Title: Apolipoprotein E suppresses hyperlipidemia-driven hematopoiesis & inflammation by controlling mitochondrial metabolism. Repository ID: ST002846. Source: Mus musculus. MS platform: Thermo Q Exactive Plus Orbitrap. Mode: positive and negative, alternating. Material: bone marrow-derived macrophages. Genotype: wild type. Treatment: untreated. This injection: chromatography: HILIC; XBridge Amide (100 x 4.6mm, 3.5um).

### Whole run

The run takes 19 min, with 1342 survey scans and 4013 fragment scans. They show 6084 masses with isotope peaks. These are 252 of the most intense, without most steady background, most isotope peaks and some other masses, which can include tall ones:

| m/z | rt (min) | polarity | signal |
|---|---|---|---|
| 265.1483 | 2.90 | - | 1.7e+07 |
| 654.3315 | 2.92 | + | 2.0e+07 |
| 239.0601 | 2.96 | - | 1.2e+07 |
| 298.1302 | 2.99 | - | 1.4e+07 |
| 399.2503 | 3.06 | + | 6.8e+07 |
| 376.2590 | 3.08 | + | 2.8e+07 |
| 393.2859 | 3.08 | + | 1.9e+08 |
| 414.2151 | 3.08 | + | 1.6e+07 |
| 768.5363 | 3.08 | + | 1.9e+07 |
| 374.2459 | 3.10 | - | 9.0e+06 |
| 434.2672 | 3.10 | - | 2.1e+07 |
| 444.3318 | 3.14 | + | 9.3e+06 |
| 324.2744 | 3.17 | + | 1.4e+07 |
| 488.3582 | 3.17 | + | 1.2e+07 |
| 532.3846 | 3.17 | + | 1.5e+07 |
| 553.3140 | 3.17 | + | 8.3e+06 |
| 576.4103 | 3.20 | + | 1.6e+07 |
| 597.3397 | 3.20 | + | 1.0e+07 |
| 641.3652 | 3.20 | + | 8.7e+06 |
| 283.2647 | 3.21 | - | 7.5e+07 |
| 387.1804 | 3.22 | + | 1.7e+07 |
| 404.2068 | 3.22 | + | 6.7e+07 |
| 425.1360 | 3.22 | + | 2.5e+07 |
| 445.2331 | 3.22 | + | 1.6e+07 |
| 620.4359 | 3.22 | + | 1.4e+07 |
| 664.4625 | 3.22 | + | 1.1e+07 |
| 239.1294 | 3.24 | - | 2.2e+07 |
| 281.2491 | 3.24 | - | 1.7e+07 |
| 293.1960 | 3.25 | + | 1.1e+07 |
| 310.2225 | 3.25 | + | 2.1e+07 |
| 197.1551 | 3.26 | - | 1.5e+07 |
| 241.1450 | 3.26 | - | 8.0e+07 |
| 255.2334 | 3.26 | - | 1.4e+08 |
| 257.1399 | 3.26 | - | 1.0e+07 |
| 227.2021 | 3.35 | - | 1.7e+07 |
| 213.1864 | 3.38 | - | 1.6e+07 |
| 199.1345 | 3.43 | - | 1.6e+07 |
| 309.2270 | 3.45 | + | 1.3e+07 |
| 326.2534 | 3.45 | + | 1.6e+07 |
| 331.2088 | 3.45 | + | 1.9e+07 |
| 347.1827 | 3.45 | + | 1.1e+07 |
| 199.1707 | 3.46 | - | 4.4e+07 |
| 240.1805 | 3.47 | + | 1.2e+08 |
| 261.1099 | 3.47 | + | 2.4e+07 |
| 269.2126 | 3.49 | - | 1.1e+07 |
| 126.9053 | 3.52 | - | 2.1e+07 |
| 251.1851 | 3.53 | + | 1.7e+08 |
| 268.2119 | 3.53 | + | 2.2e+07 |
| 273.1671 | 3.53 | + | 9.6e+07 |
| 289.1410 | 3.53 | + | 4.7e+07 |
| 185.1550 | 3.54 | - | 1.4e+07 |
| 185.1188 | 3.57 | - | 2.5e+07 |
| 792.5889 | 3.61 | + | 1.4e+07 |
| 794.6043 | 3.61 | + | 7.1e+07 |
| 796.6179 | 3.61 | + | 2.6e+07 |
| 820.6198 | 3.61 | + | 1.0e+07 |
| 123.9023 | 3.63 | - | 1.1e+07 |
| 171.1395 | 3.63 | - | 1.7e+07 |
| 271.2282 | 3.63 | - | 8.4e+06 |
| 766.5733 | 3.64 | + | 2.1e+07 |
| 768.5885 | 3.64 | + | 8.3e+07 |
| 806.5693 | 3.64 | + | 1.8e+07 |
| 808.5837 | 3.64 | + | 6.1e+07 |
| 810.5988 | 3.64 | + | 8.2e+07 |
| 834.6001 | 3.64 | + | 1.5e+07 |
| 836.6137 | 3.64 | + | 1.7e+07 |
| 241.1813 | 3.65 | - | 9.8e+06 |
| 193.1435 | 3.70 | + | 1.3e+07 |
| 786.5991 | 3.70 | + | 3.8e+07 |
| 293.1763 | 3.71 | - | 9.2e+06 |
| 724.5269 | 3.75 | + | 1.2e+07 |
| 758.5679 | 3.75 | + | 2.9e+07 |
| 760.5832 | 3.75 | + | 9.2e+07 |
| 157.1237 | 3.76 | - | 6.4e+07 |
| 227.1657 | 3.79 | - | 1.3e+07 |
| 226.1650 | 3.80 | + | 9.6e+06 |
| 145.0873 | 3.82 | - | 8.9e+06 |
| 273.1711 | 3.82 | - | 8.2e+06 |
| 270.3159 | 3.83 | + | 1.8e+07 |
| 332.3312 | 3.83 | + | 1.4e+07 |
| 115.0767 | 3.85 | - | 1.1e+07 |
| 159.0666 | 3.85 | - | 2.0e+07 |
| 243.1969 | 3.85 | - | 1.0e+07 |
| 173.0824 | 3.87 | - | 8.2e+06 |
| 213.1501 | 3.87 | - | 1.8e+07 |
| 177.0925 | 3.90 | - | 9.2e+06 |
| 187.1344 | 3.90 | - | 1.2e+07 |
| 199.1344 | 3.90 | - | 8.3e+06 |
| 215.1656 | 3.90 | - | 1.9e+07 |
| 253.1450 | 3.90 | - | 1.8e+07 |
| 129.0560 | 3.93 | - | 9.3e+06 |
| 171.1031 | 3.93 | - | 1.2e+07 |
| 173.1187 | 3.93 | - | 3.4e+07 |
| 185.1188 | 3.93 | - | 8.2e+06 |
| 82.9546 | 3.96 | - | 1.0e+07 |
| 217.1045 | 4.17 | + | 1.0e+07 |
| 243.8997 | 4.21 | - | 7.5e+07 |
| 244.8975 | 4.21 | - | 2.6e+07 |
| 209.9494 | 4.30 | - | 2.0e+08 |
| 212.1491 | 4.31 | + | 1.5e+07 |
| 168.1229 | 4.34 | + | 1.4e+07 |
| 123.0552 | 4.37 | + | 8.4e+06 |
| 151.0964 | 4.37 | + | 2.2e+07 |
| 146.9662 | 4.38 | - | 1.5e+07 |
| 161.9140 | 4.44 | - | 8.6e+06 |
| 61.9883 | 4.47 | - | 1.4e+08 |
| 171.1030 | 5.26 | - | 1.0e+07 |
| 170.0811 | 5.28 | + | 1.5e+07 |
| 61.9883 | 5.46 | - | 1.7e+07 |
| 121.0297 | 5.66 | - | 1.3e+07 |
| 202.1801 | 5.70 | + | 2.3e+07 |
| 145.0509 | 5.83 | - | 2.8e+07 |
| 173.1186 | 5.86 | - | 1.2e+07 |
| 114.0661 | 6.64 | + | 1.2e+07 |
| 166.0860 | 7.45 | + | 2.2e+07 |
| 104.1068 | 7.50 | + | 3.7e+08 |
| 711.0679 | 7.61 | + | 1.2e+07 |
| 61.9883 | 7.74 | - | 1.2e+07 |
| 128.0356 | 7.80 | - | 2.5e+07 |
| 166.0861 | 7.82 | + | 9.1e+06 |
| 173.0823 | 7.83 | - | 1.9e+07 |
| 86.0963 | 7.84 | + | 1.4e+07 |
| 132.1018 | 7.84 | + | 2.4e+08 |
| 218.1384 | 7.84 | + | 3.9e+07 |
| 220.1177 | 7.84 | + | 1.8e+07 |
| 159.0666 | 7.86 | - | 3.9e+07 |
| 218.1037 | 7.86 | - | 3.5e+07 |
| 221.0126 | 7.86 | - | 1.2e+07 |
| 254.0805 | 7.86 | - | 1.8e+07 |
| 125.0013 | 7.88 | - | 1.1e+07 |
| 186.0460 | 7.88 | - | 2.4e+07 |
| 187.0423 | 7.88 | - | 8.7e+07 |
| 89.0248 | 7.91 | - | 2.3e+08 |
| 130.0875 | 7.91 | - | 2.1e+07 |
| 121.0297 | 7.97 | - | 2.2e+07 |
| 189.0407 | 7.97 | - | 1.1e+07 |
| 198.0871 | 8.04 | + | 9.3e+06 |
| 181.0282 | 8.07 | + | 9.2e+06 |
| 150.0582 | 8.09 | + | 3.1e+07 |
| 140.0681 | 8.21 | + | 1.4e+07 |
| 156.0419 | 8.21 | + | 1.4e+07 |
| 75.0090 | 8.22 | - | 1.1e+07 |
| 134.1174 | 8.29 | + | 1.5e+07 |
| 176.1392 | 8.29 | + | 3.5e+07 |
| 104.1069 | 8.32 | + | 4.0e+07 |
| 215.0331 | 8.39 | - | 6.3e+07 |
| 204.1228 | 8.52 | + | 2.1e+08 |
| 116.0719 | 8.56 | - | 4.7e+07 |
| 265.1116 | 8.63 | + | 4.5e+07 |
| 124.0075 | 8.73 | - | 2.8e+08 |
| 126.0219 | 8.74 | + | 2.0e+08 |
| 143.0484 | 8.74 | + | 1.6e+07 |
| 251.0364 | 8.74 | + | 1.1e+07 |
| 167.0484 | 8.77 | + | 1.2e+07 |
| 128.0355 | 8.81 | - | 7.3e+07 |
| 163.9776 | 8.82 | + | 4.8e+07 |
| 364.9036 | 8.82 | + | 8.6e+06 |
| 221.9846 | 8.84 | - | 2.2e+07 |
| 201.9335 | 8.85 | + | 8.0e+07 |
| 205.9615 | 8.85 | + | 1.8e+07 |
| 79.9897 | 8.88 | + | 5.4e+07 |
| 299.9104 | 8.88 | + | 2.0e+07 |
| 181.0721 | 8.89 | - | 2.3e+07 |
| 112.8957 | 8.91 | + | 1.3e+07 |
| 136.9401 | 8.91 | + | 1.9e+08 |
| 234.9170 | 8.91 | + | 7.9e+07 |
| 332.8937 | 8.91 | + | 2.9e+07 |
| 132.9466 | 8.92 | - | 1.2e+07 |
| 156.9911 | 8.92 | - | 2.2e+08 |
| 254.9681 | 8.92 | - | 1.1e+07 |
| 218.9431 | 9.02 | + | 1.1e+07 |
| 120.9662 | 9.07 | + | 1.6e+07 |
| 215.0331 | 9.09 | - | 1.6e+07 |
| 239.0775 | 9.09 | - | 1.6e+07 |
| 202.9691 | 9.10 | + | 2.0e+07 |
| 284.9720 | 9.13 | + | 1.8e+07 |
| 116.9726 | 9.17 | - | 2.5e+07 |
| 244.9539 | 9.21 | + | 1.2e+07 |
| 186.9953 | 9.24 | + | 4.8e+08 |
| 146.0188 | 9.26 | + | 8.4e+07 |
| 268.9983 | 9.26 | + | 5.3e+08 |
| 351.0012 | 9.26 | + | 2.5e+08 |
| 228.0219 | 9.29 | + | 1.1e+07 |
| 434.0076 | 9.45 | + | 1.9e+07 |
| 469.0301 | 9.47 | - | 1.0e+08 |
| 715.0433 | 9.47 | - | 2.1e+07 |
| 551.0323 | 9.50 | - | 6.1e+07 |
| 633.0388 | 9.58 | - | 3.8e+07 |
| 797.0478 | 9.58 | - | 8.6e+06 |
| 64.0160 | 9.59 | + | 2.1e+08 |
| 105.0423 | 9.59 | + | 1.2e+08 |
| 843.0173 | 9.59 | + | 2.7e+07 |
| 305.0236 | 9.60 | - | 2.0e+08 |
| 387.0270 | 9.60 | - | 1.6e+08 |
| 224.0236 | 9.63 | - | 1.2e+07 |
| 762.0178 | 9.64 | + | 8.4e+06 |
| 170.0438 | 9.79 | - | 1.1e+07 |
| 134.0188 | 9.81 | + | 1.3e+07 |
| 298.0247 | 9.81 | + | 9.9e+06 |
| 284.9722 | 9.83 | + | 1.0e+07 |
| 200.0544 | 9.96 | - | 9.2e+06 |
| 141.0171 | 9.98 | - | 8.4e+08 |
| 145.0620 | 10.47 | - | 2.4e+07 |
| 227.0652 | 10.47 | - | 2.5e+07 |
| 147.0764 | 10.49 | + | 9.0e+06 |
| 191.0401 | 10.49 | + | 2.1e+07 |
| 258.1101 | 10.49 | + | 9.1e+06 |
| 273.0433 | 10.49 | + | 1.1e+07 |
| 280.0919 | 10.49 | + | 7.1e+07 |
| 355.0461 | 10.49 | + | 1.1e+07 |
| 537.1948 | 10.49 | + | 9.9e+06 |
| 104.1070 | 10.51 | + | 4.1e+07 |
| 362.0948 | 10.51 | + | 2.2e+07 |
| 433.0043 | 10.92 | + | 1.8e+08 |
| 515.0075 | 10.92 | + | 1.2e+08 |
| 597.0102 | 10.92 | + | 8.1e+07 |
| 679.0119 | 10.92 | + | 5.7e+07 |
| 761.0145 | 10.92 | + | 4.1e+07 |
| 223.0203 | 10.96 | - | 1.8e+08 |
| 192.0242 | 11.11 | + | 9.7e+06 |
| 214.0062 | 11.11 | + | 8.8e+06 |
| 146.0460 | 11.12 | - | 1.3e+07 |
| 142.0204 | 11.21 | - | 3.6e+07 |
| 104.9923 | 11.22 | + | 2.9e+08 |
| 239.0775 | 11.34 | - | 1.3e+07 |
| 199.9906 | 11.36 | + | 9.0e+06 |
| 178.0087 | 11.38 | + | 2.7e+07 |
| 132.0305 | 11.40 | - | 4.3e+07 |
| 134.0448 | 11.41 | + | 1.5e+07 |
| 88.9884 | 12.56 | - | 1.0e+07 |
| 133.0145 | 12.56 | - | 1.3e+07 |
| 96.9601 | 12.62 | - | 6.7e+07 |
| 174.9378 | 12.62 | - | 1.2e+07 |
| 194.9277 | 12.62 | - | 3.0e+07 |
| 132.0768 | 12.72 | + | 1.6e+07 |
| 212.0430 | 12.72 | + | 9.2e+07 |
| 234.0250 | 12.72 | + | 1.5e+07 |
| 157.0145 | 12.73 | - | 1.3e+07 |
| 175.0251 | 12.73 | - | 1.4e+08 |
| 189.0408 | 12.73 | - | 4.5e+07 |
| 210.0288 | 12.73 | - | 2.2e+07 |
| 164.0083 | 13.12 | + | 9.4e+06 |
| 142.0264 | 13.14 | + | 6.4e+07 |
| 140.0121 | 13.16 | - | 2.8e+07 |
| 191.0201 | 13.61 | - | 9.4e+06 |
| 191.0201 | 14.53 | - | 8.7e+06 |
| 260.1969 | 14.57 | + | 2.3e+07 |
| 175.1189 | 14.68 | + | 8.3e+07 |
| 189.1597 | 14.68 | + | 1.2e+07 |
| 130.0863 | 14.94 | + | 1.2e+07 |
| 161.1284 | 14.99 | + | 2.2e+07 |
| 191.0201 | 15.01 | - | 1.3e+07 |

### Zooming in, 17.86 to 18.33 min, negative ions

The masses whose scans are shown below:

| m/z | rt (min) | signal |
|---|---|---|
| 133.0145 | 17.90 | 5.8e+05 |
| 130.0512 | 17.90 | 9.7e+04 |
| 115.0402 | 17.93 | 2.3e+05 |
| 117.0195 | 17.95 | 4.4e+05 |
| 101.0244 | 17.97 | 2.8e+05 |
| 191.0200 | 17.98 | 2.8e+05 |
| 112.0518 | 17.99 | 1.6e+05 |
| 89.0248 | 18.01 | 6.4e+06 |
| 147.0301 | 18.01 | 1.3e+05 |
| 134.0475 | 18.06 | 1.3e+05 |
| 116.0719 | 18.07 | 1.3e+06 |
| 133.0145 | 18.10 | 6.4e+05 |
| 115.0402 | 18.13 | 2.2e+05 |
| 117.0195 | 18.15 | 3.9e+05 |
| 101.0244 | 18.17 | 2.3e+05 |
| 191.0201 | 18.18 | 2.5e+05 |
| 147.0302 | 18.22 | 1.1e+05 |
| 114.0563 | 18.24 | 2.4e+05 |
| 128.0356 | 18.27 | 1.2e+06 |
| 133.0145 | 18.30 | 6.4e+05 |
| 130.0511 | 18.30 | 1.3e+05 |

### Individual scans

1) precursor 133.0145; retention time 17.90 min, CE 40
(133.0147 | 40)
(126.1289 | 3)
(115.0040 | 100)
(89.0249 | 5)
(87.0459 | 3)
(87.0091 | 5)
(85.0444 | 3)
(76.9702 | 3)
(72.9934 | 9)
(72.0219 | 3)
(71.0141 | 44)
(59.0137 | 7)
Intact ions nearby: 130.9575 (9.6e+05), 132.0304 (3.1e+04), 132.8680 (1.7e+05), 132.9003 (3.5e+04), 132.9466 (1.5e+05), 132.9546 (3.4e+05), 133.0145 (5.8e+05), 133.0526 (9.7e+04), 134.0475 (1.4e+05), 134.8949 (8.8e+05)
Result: [M-H]- of Malic acid (C4H6O5); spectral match. O=C(O)CC(O)C(=O)O. Compound class: Organic acids and derivatives / Hydroxy acids and derivatives.
Fragment ions:
- 71.0141 C3H3O2-
- 72.9934 C2HO3-
- 87.0091 C3H3O3-
- 89.0249 C3H5O3-
- 115.0040 C4H3O4-
- 133.0147 C4H5O5- precursor

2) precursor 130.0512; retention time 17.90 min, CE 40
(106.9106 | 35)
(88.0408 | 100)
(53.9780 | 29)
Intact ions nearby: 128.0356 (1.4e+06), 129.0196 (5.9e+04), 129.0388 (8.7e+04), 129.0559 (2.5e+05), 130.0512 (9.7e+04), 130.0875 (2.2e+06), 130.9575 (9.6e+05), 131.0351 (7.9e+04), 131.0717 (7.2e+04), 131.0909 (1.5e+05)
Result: Ion formula C5H8NO3-; adduct and structure open. Confidence 1.00.
Fragment ions:
- 88.0408 C3H6NO2-

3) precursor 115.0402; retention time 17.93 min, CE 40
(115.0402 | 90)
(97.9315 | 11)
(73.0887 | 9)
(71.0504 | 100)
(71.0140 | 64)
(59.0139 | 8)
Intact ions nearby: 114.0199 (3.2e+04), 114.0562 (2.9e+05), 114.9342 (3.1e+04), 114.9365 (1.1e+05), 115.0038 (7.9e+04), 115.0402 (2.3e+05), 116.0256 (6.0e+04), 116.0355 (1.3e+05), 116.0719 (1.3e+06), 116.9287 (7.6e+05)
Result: Ion formula C5H7O3-; adduct and structure open. Confidence 1.00.
Fragment ions:
- 59.0139 C2H3O2-
- 71.0140 C3H3O2-
- 71.0504 C4H7O-
- 115.0402 C5H7O3- precursor

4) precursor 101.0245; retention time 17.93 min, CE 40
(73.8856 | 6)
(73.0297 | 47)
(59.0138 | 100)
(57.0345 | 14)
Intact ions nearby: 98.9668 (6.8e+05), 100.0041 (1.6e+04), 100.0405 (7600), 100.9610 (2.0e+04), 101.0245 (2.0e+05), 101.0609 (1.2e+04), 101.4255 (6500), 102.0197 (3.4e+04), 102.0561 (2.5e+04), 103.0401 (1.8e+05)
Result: Ion formula C4H5O3-; adduct and structure open. Confidence 1.00.
Fragment ions:
- 57.0345 C3H5O-
- 59.0138 C2H3O2-
- 73.0297 C3H5O2-

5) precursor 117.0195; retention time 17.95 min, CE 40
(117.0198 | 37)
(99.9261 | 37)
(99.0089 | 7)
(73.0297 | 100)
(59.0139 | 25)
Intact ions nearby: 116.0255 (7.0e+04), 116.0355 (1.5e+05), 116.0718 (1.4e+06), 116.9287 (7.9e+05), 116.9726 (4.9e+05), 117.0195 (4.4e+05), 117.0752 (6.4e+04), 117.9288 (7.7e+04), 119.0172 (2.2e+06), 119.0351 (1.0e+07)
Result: Ion formula C4H5O4-; adduct and structure open. Confidence 1.00.
Fragment ions:
- 59.0139 C2H3O2-
- 73.0297 C3H5O2-
- 99.0089 C4H3O3-
- 117.0198 C4H5O4- precursor

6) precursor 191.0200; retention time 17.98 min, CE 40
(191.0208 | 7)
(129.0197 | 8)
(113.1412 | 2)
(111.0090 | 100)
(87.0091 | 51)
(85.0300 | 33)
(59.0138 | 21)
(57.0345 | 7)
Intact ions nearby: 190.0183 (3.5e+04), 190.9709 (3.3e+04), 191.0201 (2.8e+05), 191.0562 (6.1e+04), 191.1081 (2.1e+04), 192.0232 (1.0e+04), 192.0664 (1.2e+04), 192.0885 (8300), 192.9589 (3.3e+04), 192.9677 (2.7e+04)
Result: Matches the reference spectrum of Citric acid. Formula C6H8O7, ion [M-H]-, structure O=C(O)C(O)(CC(=O)O)CC(=O)O.
Fragment ions:
- 57.0345 C3H5O-
- 59.0138 C2H3O2- acetate or sugar cross-ring ion
- 85.0300 C4H5O2-
- 87.0091 C3H3O3-
- 111.0090 C5H3O3-
- 129.0197 C5H5O4-
- 191.0208 C6H7O7- precursor

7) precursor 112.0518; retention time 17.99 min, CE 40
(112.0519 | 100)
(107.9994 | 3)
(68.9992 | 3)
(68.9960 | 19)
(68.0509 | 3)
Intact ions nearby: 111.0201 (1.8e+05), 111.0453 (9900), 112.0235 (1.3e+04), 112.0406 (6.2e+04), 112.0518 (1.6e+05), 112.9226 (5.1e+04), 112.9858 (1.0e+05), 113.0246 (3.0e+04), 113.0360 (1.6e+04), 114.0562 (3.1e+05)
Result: Best ion formula, uncertain: C4H6N3O-.

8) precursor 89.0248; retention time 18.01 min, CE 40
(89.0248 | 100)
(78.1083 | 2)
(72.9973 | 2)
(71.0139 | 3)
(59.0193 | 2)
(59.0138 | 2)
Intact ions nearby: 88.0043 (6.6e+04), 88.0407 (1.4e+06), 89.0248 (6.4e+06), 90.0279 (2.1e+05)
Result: [M-H]- of C3H6O3; a weak lead is Glyceraldehyde, O=CC(O)CO or something close to it.

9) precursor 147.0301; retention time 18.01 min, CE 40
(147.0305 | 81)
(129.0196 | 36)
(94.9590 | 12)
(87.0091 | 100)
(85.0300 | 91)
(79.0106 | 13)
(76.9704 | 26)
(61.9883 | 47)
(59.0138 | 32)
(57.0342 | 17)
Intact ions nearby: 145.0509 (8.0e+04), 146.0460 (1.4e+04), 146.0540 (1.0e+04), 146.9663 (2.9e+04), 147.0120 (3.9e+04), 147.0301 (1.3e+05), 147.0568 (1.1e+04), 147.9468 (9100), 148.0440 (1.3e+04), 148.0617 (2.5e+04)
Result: Ion formula C5H7O5-; adduct and structure open. Confidence 1.00. Likely class: Fatty Acyls.
Fragment ions:
- 57.0342 C3H5O-
- 59.0138 C2H3O2-
- 85.0300 C4H5O2-
- 87.0091 C3H3O3-
- 129.0196 C5H5O4-
- 147.0305 C5H7O5- precursor

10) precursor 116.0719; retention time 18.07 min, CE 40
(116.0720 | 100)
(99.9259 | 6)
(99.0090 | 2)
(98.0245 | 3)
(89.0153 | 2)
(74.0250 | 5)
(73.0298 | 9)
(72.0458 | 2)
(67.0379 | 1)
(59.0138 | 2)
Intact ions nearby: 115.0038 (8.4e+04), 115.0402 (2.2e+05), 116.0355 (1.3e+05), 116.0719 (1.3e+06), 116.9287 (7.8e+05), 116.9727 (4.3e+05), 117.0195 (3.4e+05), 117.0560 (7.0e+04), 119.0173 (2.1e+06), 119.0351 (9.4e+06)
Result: Ion formula C5H10NO2-; adduct and structure open. Confidence 1.00.
Fragment ions:
- 59.0138 C2H3O2-
- 72.0458 C3H6NO-
- 73.0298 C3H5O2-
- 74.0250 C2H4NO2-
- 116.0720 C5H10NO2- precursor

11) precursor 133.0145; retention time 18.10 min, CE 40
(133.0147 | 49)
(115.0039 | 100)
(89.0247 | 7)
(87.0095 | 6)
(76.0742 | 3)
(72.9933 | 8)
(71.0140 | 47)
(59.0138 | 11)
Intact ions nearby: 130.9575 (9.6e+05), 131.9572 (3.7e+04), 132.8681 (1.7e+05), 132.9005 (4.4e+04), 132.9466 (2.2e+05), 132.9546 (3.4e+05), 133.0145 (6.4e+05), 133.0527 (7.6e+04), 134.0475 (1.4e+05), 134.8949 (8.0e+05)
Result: [M-H]- of Malic acid (C4H6O5); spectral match. O=C(O)CC(O)C(=O)O.
Fragment ions:
- 59.0138 C2H3O2- acetate or sugar cross-ring ion
- 71.0140 C3H3O2-
- 72.9933 C2HO3-
- 87.0095 C3H3O3-
- 89.0247 C3H5O3-
- 115.0039 C4H3O4-
- 133.0147 C4H5O5- precursor

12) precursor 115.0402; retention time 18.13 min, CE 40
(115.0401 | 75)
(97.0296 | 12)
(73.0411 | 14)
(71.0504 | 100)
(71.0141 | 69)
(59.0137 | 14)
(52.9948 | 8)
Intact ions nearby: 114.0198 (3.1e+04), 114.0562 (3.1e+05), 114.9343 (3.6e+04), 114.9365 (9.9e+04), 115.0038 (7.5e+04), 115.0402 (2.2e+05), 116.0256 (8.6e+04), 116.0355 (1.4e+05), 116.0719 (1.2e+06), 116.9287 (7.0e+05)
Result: Ion formula C5H7O3-; adduct and structure open. Confidence 1.00.
Fragment ions:
- 59.0137 C2H3O2-
- 71.0141 C3H3O2-
- 71.0504 C4H7O-
- 97.0296 C5H5O2-
- 115.0401 C5H7O3- precursor

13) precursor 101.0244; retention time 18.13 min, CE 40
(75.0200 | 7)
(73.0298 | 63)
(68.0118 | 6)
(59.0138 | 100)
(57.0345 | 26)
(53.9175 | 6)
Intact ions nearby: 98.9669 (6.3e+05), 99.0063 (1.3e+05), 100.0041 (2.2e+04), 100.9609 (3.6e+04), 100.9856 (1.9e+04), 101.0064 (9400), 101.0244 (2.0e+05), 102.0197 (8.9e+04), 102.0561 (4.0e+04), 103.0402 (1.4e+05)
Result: Ion formula C4H5O3-; adduct and structure open. Confidence 1.00.
Fragment ions:
- 57.0345 C3H5O-
- 59.0138 C2H3O2-
- 73.0298 C3H5O2-

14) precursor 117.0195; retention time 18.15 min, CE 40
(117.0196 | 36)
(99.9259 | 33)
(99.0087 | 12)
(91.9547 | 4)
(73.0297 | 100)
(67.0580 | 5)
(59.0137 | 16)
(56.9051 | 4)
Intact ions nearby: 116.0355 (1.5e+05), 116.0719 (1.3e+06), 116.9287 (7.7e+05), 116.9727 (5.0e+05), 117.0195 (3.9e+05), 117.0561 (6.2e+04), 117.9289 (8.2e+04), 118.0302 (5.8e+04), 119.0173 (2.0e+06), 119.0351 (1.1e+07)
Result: Ion formula C4H5O4-; adduct and structure open. Confidence 1.00.
Fragment ions:
- 59.0137 C2H3O2-
- 73.0297 C3H5O2-
- 99.0087 C4H3O3-
- 117.0196 C4H5O4- precursor

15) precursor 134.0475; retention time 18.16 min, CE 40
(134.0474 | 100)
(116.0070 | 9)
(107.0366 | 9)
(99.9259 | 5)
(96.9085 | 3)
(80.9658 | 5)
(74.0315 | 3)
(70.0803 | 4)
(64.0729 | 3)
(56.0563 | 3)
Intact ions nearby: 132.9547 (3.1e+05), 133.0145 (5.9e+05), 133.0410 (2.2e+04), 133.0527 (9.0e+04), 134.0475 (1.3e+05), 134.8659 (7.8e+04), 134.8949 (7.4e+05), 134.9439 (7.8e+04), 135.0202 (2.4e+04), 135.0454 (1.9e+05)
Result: Ion formula C5H4N5-; adduct and structure open.

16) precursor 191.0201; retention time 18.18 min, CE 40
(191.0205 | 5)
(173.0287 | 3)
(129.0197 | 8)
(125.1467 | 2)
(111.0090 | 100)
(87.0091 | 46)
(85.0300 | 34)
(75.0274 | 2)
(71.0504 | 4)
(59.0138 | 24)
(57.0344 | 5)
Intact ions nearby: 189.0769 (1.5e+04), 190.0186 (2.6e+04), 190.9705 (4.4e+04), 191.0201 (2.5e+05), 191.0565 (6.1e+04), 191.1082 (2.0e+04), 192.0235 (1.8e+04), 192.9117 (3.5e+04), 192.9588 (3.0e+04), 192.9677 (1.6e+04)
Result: Neutral formula C6H8O7 ([M-H]-); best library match Citric acid, SMILES O=C(O)CC(O)(CC(=O)O)C(=O)O. Class: Organic acids and derivatives / Carboxylic acids and derivatives.
Fragment ions:
- 57.0344 C3H5O-
- 59.0138 C2H3O2- acetate or sugar cross-ring ion
- 85.0300 C4H5O2-
- 87.0091 C3H3O3-
- 111.0090 C5H3O3-
- 129.0197 C5H5O4-
- 191.0205 C6H7O7- precursor

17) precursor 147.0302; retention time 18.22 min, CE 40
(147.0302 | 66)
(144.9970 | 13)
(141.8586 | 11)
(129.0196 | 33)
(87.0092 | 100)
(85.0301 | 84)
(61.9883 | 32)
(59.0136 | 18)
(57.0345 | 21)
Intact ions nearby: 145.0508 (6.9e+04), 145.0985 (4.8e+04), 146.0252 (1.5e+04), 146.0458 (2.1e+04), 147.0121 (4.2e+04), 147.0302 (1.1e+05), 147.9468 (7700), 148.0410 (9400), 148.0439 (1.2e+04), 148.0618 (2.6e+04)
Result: [M-H]-, C5H8O5, C(C)(O)(CC(=O)O)C(=O)O, Citramalic acid [level 2]. Compound class: Lipids and lipid-like molecules / Fatty Acyls.
Fragment ions:
- 57.0345 C3H5O-
- 59.0136 C2H3O2- acetate or sugar cross-ring ion
- 85.0301 C4H5O2-
- 87.0092 C3H3O3-
- 129.0196 C5H5O4-
- 147.0302 C5H7O5- precursor

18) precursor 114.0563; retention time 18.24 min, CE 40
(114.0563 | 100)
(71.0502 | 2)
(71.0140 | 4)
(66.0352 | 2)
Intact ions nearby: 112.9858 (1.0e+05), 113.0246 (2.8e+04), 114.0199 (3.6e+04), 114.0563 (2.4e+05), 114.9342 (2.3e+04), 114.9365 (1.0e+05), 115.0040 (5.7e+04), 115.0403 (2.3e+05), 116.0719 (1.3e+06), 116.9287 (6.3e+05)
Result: Ion C5H8NO2-, likely [M-H]- of C5H9NO2; structure open. Confidence 0.98.
Fragment ions:
- 66.0352 C4H4N-
- 71.0140 C3H3O2-
- 71.0502 C4H7O-
- 114.0563 C5H8NO2- precursor
Ranked candidates for C5H9NO2 [M-H]-:
- 0.10 3-aminocyclobutane-1-carboxylic acid, NC1CC(C(=O)O)C1
- 0.05 4-methylazetidine-2-carboxylic acid, CC1CC(C(=O)O)N1
- 0.85 other

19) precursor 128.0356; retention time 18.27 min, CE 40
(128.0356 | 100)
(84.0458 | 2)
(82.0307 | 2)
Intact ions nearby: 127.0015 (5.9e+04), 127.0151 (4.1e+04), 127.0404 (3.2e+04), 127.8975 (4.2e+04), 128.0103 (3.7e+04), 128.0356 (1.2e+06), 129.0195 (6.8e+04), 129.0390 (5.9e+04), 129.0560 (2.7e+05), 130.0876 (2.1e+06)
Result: Ion formula C5H6NO3-; adduct and structure open. Confidence 1.00. Likely class: Carboxylic acids and derivatives.
Fragment ions:
- 82.0307 C4H4NO-
- 84.0458 C4H6NO-
- 128.0356 C5H6NO3- precursor

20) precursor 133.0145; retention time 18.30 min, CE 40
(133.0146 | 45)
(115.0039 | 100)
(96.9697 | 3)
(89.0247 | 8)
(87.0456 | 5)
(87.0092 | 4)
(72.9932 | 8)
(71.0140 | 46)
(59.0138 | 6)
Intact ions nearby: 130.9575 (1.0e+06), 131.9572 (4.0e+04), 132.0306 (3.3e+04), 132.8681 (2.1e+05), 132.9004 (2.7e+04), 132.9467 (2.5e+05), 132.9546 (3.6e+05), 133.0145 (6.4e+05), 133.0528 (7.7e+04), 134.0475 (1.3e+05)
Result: Neutral formula C4H6O5 ([M-H]-); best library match Malic acid, SMILES O=C(O)CC(O)C(=O)O.
Fragment ions:
- 71.0140 C3H3O2-
- 72.9932 C2HO3-
- 87.0092 C3H3O3-
- 89.0247 C3H5O3-
- 115.0039 C4H3O4-
- 133.0146 C4H5O5- precursor

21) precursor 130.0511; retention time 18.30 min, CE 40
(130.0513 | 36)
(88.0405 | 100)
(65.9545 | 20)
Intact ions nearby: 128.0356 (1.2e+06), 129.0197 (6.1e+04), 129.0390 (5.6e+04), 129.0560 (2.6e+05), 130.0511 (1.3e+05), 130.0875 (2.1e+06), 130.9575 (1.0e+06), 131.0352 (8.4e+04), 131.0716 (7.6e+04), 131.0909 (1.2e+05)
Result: Ion formula C5H8NO3-; adduct and structure open. This scan alone may not settle the call. Confidence 0.98. The spectrum may be mixed.
Fragment ions:
- 88.0405 C3H6NO2-
- 130.0513 C5H8NO3- precursor

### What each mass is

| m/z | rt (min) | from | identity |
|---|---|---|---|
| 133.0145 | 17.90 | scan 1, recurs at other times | putatively Malic acid, C4H6O5 [M-H]- (perhaps background, or a peak's tail) |
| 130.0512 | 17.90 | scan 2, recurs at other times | C5H8NO3- (perhaps background, or a peak's tail) |
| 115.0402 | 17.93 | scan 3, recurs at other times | C5H7O3- (perhaps background, or a peak's tail) |
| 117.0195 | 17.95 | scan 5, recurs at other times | C4H5O4- (perhaps background, or a peak's tail) |
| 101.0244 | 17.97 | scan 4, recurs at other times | C4H5O3- (perhaps background, or a peak's tail) |
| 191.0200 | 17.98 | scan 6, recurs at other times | putatively Citric acid, C6H8O7 [M-H]- (perhaps background, or a peak's tail) |
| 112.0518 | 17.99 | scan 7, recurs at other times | tentatively C4H6N3O- (perhaps background, or a peak's tail) |
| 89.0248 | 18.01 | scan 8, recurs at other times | tentatively Glyceraldehyde or an isomer, C3H6O3 [M-H]- (perhaps background, or a peak's tail) |
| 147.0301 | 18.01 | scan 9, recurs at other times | C5H7O5- (perhaps background, or a peak's tail) |
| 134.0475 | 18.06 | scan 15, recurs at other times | probably C5H4N5- (perhaps background, or a peak's tail) |
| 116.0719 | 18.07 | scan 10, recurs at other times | C5H10NO2- (perhaps background, or a peak's tail) |
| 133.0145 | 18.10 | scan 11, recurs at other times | putatively Malic acid, C4H6O5 [M-H]- (perhaps background, or a peak's tail) |
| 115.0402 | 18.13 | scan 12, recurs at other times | C5H7O3- (perhaps background, or a peak's tail) |
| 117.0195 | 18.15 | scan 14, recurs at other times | C4H5O4- (perhaps background, or a peak's tail) |
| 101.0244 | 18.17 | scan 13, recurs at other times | C4H5O3- (perhaps background, or a peak's tail) |
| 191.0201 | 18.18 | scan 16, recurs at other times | putatively Citric acid, C6H8O7 [M-H]- (perhaps background, or a peak's tail) |
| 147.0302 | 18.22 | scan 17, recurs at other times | putatively Citramalic acid, C5H8O5 [M-H]- (perhaps background, or a peak's tail) |
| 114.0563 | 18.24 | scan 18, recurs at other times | probably C5H9NO2 [M-H]- (perhaps background, or a peak's tail) |
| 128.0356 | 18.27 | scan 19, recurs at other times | C5H6NO3- (perhaps background, or a peak's tail) |
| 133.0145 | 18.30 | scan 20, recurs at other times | putatively Malic acid, C4H6O5 [M-H]- (perhaps background, or a peak's tail) |
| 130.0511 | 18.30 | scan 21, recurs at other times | probably C5H8NO3- (the spectrum may be mixed) (perhaps background, or a peak's tail) |